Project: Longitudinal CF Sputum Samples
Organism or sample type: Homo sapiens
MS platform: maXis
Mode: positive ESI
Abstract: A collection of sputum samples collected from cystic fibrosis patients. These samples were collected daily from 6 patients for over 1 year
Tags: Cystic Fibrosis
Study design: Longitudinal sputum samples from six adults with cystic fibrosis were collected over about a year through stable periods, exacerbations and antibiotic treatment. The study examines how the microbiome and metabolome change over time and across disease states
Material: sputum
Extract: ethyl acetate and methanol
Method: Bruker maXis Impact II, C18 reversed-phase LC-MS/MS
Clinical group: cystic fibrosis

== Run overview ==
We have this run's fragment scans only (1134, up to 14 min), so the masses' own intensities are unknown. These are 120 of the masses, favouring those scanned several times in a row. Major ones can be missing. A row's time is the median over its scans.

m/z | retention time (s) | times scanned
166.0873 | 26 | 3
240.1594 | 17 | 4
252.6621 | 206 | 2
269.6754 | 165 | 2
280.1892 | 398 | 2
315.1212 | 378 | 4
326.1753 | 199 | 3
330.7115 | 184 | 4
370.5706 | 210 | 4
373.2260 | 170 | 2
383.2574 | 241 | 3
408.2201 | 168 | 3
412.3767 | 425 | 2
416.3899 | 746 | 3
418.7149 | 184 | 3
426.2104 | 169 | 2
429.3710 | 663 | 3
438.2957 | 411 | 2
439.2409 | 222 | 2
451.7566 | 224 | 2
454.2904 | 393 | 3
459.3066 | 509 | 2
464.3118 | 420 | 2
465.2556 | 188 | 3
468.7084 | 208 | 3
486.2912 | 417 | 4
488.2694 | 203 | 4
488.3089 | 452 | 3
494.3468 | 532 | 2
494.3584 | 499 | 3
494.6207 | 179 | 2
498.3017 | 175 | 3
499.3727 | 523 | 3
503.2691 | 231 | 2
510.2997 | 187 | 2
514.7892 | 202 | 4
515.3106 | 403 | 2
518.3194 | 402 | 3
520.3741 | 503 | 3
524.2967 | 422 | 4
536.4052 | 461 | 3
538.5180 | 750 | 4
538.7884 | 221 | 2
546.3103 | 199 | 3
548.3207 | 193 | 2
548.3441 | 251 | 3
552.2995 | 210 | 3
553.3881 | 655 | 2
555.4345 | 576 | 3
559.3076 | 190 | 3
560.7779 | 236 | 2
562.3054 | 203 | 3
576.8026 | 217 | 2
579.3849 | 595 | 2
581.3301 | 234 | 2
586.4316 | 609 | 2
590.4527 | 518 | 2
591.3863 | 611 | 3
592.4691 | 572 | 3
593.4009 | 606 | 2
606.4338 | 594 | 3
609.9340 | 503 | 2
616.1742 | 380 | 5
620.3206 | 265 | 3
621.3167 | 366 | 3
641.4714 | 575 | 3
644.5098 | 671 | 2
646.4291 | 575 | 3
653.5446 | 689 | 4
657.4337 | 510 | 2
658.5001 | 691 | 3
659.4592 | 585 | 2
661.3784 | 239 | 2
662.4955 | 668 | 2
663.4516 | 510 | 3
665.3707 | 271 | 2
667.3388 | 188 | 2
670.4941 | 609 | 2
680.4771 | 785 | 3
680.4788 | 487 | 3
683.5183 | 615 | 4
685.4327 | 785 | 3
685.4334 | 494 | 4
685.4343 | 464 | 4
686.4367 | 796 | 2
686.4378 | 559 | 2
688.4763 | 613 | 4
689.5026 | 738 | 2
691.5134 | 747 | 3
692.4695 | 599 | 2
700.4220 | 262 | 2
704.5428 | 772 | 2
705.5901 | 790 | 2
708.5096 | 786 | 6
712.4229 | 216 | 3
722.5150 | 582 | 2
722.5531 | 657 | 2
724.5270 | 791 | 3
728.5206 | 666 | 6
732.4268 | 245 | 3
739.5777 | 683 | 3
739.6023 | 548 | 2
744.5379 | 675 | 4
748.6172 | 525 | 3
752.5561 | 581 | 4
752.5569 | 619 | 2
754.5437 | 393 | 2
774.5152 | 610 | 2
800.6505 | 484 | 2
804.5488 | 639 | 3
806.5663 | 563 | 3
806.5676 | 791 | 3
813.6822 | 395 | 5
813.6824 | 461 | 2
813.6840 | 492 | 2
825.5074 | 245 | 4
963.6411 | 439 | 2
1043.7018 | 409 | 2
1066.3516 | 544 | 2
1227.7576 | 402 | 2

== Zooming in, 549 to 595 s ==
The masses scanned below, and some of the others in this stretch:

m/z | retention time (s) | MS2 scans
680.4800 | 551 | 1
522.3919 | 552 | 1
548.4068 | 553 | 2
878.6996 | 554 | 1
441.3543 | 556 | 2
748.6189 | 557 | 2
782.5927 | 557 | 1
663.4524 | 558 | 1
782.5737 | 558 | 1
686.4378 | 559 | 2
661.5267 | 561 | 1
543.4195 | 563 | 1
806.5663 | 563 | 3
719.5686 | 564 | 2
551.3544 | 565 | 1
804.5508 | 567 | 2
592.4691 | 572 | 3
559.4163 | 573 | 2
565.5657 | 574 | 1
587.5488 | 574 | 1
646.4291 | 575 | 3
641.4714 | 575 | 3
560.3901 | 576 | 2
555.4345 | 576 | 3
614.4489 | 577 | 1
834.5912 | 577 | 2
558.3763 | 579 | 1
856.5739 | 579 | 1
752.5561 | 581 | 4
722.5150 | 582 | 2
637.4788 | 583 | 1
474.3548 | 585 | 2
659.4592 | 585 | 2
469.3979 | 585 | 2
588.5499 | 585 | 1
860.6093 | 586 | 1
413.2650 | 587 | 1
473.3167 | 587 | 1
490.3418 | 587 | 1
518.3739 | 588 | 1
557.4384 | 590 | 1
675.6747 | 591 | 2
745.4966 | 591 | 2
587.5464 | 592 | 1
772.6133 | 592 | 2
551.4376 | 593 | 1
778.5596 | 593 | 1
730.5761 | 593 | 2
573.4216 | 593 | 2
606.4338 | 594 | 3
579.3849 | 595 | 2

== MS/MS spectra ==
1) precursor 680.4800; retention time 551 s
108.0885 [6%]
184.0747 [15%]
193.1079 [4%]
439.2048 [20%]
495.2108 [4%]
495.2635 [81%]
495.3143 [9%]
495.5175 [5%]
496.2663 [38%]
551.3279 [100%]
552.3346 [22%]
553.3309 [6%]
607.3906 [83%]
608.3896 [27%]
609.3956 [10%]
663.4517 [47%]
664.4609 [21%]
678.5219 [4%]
[M+NH4]+ of C42H63O4P; probably Tris(2,4-di-tert-butylphenyl)phosphate, CC(C)(C)c1ccc(OP(=O)(Oc2ccc(C(C)(C)C)cc2C(C)(C)C)Oc2ccc(C(C)(C)C)cc2C(C)(C)C)c(C(C)(C)C)c1 or a near isomer. Class: Organic phosphoric acids and derivatives.
Possible structures for C42H63O4P [M+NH4]+ (probability): Tris(2,4-di-tert-butylphenyl)phosphate, CC(C)(C)c1ccc(OP(=O)(Oc2ccc(C(C)(C)C)cc2C(C)(C)C)Oc2ccc(C(C)(C)C)cc2C(C)(C)C)c(C(C)(C)C)c1 (0.41); not listed (0.59)
Peak assignments: 663.4517: C42H64O4P+ (loss of NH3); 607.3906: C38H56O4P+ (loss of C4H11N); 551.3279: C34H48O4P+ (loss of C8H19N); 495.2635: C30H40O4P+ (loss of C12H27N); 439.2048: C26H32O4P+; 184.0747: C12H10NO+

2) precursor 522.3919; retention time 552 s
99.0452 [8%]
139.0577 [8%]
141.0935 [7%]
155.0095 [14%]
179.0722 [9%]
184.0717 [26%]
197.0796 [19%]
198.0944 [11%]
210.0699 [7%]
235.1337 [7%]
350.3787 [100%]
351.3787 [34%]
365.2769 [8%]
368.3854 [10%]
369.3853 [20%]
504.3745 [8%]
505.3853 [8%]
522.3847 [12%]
Tentatively the lipid LPE O-22:1 (C27H56NO6P, [M+H]+).
Peak assignments: 522.3847: C27H57NO6P+ precursor; 368.3854: C24H50NO+ (loss of C3H7O5P); 350.3787: C24H48N+ (loss of C3H9O6P); 235.1337: C14H19O3+; 184.0717: C5H15NO4P+; 155.0095: C3H8O5P+

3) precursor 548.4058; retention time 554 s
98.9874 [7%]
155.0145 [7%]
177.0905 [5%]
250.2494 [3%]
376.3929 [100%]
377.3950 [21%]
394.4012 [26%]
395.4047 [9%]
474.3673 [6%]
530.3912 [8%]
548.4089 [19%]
Probably LPE O-24:2, C29H58NO6P, as [M+H]+.
Peak assignments: 548.4089: C29H59NO6P+ precursor; 530.3912: C29H57NO5P+ (loss of H2O); 474.3673: C26H53NO4P+ (loss of C3H6O2); 394.4012: C26H52NO+ (loss of C3H7O5P); 376.3929: C26H50N+ (loss of C3H9O6P); 177.0905: C11H13O2+

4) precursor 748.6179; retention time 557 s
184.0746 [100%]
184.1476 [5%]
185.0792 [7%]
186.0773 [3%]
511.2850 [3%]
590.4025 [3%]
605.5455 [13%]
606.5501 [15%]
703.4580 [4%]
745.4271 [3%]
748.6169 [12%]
ether phosphatidylcholine; PC O-34:0; C42H86NO7P; [M+H]+. Only the total of carbons and double bonds is known.
Peak assignments: 748.6169: C42H87NO7P+ precursor; 605.5455: C39H73O4+; 184.0746: C12H10NO+

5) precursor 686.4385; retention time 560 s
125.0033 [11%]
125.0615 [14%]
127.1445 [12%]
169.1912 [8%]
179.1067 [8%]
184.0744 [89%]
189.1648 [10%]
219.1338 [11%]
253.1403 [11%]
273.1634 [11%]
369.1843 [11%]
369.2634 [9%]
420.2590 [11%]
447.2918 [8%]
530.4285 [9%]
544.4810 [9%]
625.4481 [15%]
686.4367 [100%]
Best ion formula, uncertain: C36H65NO9P+. Class: Glycerophospholipids.
Peak assignments: 686.4367: C36H65NO9P+ precursor; 530.4285: C30H61NO4P+ (loss of C6H4O5); 369.2634: C21H37O5+; 273.1634: C21H21+; 179.1067: C11H15O2+

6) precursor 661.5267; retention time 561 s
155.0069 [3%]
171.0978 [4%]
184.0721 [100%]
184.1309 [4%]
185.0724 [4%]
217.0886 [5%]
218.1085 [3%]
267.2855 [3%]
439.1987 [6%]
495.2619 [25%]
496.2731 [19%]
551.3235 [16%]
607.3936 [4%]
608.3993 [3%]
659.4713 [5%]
Lipid: SM 31:1;O2 (C36H73N2O6P, [M+H]+).
Peak assignments: 184.0721: C5H15NO4P+

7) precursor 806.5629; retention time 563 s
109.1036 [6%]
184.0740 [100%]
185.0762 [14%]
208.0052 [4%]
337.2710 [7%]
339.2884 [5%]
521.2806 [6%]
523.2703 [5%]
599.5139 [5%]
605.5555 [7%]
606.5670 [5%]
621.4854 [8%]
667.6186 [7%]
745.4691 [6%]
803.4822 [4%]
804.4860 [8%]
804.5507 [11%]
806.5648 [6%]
[M+H]+ of PC 38:6, C46H80NO8P (rule-based lipid annotation).
Peak assignments: 806.5648: C46H81NO8P+ precursor; 339.2884: C21H39O3+; 337.2710: C21H37O3+

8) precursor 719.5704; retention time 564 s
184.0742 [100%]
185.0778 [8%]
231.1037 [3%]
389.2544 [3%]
Best ion formula, uncertain: C39H80N2O7P+.

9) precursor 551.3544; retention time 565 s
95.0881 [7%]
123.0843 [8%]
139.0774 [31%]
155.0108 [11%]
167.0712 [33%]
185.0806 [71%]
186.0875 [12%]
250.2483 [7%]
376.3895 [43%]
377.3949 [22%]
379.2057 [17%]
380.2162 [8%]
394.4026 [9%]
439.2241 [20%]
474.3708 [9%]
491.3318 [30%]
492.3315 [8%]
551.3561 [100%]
Best ion formula, uncertain: C29H52NaO8+. A better scan would help confirm this.

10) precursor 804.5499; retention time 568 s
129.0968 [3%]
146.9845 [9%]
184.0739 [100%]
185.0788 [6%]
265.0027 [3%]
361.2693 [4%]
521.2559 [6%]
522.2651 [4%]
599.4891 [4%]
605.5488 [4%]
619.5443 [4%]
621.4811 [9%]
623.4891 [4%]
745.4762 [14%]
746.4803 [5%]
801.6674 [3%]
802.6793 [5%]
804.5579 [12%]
Probably PC 38:7, C46H78NO8P, as [M+H]+.
Peak assignments: 804.5579: C46H79NO8P+ precursor; 745.4762: C43H70O8P+ (loss of C3H9N); 146.9845: C4H4O4P+

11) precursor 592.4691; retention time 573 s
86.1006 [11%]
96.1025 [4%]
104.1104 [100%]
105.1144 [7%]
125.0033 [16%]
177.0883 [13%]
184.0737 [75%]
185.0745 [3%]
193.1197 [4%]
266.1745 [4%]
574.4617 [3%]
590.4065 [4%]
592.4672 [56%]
Ion formula C32H67NO6P+; adduct and structure open. A better scan would help confirm this.

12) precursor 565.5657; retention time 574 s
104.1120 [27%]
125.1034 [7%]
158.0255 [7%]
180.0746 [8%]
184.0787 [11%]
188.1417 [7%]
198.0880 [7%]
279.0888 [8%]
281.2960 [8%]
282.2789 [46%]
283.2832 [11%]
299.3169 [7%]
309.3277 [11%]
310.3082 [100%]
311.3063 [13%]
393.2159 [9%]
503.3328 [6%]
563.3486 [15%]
[M+H]+ of C36H72N2O2; a weak lead is N-[2-(hexadecanoylamino)ethyl]octadecanamide, CCCCCCCCCCCCCCCCCC(=O)NCCNC(=O)CCCCCCCCCCCCCCC or something close to it. A better scan would help confirm this.
Peak assignments: 311.3063: C19H39N2O+; 310.3082: C20H40NO+; 309.3277: C20H41N2+; 282.2789: C18H36NO+; 281.2960: C18H37N2+; 188.1417: C13H18N+

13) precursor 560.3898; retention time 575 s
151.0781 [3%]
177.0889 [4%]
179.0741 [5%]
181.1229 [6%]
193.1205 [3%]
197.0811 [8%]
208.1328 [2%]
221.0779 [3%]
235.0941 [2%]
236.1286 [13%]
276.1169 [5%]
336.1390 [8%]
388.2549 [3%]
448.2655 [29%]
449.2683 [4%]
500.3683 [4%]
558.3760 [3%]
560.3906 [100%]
Best ion formula, uncertain: C31H55NNaO6+. A better scan would help confirm this.
Peak assignments: 560.3906: C31H55NNaO6+ precursor; 500.3683: C29H51NNaO4+ (loss of C2H4O2); 448.2655: C23H39NNaO6+ (loss of C8H16); 336.1390: C15H23NNaO6+; 236.1286: C13H18NO3+; 221.0779: C10H14NaO4+; 208.1328: C12H18NO2+; 197.0811: C10H13O4+; 181.1229: C11H17O2+; 177.0889: C9H14NaO2+

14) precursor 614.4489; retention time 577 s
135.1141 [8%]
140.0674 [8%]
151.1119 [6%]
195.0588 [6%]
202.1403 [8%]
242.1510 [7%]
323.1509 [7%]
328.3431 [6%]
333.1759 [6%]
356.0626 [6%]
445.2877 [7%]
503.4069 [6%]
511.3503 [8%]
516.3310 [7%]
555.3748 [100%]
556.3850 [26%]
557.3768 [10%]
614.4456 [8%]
Tentatively the lipid LPC O-24:1 (C32H66NO6P, [M+Na]+). A better scan would help confirm this.
Peak assignments: 614.4456: C32H66NNaO6P+ precursor; 555.3748: C29H57NaO6P+ (loss of C3H9N); 511.3503: C27H53NaO5P+ (loss of C5H13NO); 151.1119: C10H15O+; 140.0674: C5H11NNaO2+

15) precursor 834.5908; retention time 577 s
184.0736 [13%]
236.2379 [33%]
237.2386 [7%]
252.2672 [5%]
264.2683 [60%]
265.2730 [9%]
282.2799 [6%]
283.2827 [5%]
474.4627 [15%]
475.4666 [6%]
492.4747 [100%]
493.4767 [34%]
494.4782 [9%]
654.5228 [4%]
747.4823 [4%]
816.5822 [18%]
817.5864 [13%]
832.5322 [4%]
Likely formula C44H83NO13 ([M+H]+, ion C44H84NO13+). Class: Sphingolipids.
Peak assignments: 816.5822: C44H82NO12+ (loss of H2O); 492.4747: C32H62NO2+; 474.4627: C32H60NO+; 282.2799: C18H36NO+; 264.2683: C18H34N+; 252.2672: C17H34N+; 236.2379: C16H30N+

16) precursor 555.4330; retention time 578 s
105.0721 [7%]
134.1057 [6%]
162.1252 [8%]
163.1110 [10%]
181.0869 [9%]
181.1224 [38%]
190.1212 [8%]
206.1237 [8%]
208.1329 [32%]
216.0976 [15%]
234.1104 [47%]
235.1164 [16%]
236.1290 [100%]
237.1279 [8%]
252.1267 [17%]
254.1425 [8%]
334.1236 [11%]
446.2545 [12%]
Ranked ion formulas (unconfirmed): C31H59N2O6+, score 0.17. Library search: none.

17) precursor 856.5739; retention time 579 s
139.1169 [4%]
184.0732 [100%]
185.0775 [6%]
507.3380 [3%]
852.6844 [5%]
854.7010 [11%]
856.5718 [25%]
Comes out with scan 15, and the two masses fit one molecule, C44H83NO13, as [M+H]+ there and [M+Na]+ here. Going by this scan only: Best ion formula, uncertain: C48H84NNaO8P+. This ion alone may not settle the call.

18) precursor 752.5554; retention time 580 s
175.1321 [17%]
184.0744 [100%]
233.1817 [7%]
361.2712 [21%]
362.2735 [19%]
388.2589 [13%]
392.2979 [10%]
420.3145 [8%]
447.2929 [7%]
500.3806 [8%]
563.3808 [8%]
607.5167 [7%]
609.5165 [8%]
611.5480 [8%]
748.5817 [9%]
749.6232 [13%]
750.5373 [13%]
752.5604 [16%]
Best ion formula, uncertain: C43H79NO7P+. Class: Glycerophospholipids.
Peak assignments: 752.5604: C43H79NO7P+ precursor; 611.5480: C38H76O3P+ (loss of C5H3NO4); 607.5167: C38H72O3P+ (loss of C5H7NO4); 388.2589: C20H39NO4P+; 361.2712: C23H37O3+; 175.1321: C9H19O3+

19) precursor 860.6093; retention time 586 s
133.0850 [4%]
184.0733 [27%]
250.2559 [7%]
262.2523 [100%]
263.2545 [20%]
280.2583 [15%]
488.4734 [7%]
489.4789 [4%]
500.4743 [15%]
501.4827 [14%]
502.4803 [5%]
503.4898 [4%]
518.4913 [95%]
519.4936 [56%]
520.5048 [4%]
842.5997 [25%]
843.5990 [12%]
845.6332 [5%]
Tentatively the lipid Hex2Cer 34:2;O2 (C46H85NO13, [M+H]+).
Peak assignments: 842.5997: C46H84NO12+ (loss of H2O); 520.5048: C34H66NO2+; 518.4913: C34H64NO2+; 502.4803: C30H64NO4+; 501.4827: C31H65O4+; 262.2523: C18H32N+

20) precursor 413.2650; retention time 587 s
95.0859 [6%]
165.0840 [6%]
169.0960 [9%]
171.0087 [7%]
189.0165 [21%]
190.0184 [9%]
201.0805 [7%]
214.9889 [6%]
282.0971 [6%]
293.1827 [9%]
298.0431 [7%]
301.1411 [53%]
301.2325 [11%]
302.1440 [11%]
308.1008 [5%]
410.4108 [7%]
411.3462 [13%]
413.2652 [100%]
[M+Na]+ of C24H38O4; a weak lead is Diisooctyl phthalate, CC(C)CCCCCOC(=O)c1ccccc1C(=O)OCCCCCC(C)C or something close to it.

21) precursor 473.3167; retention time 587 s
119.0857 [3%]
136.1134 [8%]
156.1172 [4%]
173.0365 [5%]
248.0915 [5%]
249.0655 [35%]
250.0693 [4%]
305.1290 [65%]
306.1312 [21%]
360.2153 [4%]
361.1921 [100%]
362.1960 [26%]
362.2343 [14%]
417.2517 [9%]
Likely formula C29H45O3P ([M+H]+, ion C29H46O3P+). Class: Benzene and substituted derivatives.
Possible structures for C29H45O3P [M+H]+ (probability): CC(C)(C)c1ccc(OP(C)(=O)Oc2ccc(C(C)(C)C)cc2C(C)(C)C)c(C(C)(C)C)c1 (0.25); bis(2,4-ditert-butylphenyl) methyl phosphite, COP(Oc1ccc(C(C)(C)C)cc1C(C)(C)C)Oc1ccc(C(C)(C)C)cc1C(C)(C)C (0.14); Cc1cc(C(C)(C)C)c(OP(O)Oc2ccc(C(C)(C)C)cc2C(C)(C)C)c(C(C)(C)C)c1 (0.11); not listed (0.50)
Peak assignments: 417.2517: C25H38O3P+ (loss of C4H8); 361.1921: C21H30O3P+ (loss of C8H16); 305.1290: C17H22O3P+ (loss of C12H24); 249.0655: C13H14O3P+; 173.0365: C7H10O3P+

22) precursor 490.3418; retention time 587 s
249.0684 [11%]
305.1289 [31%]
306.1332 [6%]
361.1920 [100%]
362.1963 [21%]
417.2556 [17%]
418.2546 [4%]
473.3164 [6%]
Appears at about the same time as scan 21, and together they fit one molecule, C29H45O3P, as [M+H]+ there and [M+NH4]+ here. That would make the ion C29H49NO3P+.
Possible structures for C29H45O3P [M+NH4]+ (probability): CC(C)(C)c1ccc(OP(C)(=O)Oc2ccc(C(C)(C)C)cc2C(C)(C)C)c(C(C)(C)C)c1 (0.24); bis(2,4-ditert-butylphenyl) methyl phosphite, COP(Oc1ccc(C(C)(C)C)cc1C(C)(C)C)Oc1ccc(C(C)(C)C)cc1C(C)(C)C (0.07); not listed (0.69)
Peak assignments: 473.3164: C29H46O3P+ (loss of NH3); 417.2556: C25H38O3P+ (loss of C4H11N); 361.1920: C21H30O3P+ (loss of C8H19N); 305.1289: C17H22O3P+ (loss of C12H27N)

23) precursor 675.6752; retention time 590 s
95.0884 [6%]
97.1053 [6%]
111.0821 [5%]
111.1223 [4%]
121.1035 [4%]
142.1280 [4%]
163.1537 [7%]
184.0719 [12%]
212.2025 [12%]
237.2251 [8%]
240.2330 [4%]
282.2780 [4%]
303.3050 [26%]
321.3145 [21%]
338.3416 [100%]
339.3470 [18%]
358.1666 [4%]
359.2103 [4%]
Ion formula C44H87N2O2+; adduct and structure open. Class: Fatty Acyls.
Peak assignments: 338.3416: C22H44NO+; 321.3145: C22H41O+; 303.3050: C22H39+; 282.2780: C18H36NO+; 240.2330: C15H30NO+

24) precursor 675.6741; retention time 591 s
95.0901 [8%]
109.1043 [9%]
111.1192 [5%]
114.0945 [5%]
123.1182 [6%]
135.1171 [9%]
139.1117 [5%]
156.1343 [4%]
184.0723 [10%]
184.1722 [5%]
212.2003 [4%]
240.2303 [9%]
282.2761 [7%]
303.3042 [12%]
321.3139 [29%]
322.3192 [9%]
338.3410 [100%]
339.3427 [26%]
Ion formula C44H87N2O2+; adduct and structure open. A better scan would help confirm this.
Peak assignments: 338.3410: C22H44NO+; 321.3139: C22H41O+; 303.3042: C22H39+; 282.2761: C18H36NO+; 240.2303: C15H30NO+; 212.2003: C13H26NO+; 139.1117: C9H15O+; 135.1171: C10H15+

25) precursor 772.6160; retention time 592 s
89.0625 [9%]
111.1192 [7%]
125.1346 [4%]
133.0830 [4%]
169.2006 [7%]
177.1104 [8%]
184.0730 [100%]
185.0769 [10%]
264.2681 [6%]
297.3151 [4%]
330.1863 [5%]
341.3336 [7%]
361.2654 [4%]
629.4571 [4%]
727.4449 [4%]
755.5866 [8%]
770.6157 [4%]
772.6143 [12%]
ether phosphatidylcholine; PC O-36:2; C44H86NO7P; [M+H]+.
Peak assignments: 772.6143: C44H87NO7P+ precursor; 264.2681: C18H34N+; 184.0730: C5H15NO4P+

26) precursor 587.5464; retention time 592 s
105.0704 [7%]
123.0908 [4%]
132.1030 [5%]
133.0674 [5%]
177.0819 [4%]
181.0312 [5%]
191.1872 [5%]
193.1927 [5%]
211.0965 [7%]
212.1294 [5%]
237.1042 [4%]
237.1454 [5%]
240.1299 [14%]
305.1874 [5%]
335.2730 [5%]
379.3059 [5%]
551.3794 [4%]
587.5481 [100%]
Best ion formula, uncertain: C36H72N2NaO2+. This ion alone may not settle the call.

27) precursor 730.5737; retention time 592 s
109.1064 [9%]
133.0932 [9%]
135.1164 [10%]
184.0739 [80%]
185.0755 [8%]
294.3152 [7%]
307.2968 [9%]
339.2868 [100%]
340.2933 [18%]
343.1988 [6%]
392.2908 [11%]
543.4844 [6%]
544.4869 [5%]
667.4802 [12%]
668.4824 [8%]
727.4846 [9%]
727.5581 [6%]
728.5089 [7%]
Ion formula C41H81NO7P+; adduct and structure open. Class: Glycerophospholipids.
Peak assignments: 544.4869: C32H67NO3P+ (loss of C9H14O4); 339.2868: C21H39O3+; 307.2968: C21H39O+; 294.3152: C20H40N+; 135.1164: C10H15+

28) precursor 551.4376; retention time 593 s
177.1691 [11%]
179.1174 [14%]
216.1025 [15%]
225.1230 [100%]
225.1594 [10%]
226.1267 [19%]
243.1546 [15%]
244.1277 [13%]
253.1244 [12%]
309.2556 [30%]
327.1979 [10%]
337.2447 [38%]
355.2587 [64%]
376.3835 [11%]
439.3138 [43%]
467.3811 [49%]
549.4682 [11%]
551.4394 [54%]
Best ion formula, uncertain: C32H59N2O5+. A better scan would help confirm this.
Peak assignments: 551.4394: C32H59N2O5+ precursor; 467.3811: C27H51N2O4+ (loss of C5H8O); 439.3138: C24H43N2O5+ (loss of C8H16); 355.2587: C19H35N2O4+ (loss of C13H24O); 225.1594: C12H21N2O2+; 225.1230: C11H17N2O3+; 216.1025: C13H14NO2+; 179.1174: C10H15N2O+

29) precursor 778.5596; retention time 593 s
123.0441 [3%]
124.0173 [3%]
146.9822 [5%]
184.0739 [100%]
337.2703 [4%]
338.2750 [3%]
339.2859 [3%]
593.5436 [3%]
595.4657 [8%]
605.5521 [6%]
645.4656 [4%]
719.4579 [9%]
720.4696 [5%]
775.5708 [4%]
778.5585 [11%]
Tentatively the lipid PC 33:1;O2 (C41H80NO10P, [M+H]+).
Peak assignments: 778.5585: C41H81NO10P+ precursor; 605.5521: C39H73O4+ (loss of C2H8NO6P)

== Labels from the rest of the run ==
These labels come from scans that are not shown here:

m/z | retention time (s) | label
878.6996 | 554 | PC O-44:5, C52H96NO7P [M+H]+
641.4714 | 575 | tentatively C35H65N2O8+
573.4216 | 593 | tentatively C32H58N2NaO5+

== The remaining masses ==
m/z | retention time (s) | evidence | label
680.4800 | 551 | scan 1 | likely Tris(2,4-di-tert-butylphenyl)phosphate or an isomer, C42H63O4P [M+NH4]+, usually a lab contaminant
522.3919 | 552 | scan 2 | tentatively LPE O-22:1, C27H56NO6P [M+H]+
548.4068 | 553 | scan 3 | likely LPE O-24:2, C29H58NO6P [M+H]+
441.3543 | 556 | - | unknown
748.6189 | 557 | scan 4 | PC O-34:0, C42H86NO7P [M+H]+
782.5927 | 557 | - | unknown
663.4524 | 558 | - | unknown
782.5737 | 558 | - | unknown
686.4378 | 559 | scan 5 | tentatively C36H65NO9P+
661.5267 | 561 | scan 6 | SM 31:1;O2, C36H73N2O6P [M+H]+
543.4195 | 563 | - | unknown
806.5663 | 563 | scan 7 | PC 38:6, C46H80NO8P [M+H]+
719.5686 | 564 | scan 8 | tentatively C39H80N2O7P+
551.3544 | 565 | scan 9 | tentatively C29H52NaO8+
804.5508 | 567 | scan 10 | likely PC 38:7, C46H78NO8P [M+H]+
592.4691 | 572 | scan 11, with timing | probably [M+H]+ of the molecule that gives 614.4489 (tentatively LPC O-24:1)
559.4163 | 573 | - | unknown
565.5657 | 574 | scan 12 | tentatively N-[2-(hexadecanoylamino)ethyl]octadecanamide or an isomer, C36H72N2O2 [M+H]+, usually a lab contaminant
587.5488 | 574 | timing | probably [M+Na]+ of the molecule that gives 565.5657 (tentatively N-[2-(hexadecanoylamino)ethyl]octadecanamide or an isomer), usually a lab contaminant
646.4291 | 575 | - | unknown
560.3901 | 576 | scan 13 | tentatively C31H55NNaO6+
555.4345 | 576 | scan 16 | unknown
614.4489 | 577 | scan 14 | tentatively LPC O-24:1, C32H66NO6P [M+Na]+
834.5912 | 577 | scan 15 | probably C44H83NO13 [M+H]+
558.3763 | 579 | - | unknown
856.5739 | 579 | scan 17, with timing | tentatively C48H84NNaO8P+, though it may just be [M+Na]+ of the molecule that gives 834.5912 (C44H83NO13)
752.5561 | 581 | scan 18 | tentatively C43H79NO7P+
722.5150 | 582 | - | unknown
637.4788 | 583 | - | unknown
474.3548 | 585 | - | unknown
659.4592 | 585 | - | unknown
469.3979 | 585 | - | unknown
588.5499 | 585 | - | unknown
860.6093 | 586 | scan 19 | tentatively Hex2Cer 34:2;O2, C46H85NO13 [M+H]+
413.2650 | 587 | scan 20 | tentatively Diisooctyl phthalate or an isomer, C24H38O4 [M+Na]+, usually a lab contaminant
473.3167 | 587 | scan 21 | probably C29H45O3P [M+H]+
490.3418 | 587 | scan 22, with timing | probably [M+NH4]+ of the molecule that gives 473.3167 (C29H45O3P)
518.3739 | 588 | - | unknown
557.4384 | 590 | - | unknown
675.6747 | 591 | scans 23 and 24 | C44H87N2O2+
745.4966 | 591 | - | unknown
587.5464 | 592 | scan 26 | tentatively C36H72N2NaO2+
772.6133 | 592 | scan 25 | PC O-36:2, C44H86NO7P [M+H]+
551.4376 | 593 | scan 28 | tentatively C32H59N2O5+
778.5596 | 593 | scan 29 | tentatively PC 33:1;O2, C41H80NO10P [M+H]+
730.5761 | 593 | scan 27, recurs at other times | C41H81NO7P+ (perhaps background, or a peak's tail)
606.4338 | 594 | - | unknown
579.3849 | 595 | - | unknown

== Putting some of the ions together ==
- At 574 s, 2 masses probably come from one molecule, tentatively N-[2-(hexadecanoylamino)ethyl]octadecanamide or an isomer (C36H72N2O2), usually a lab contaminant: 565.5657 [M+H]+ and 587.5488 [M+Na]+.
- At 577 s, 2 masses probably come from one molecule, tentatively LPC O-24:1 (C32H66NO6P): 614.4489 [M+Na]+ and 592.4691 [M+H]+.
- At 587 s, 2 masses probably come from one molecule, C29H45O3P: 473.3167 [M+H]+ and 490.3418 [M+NH4]+.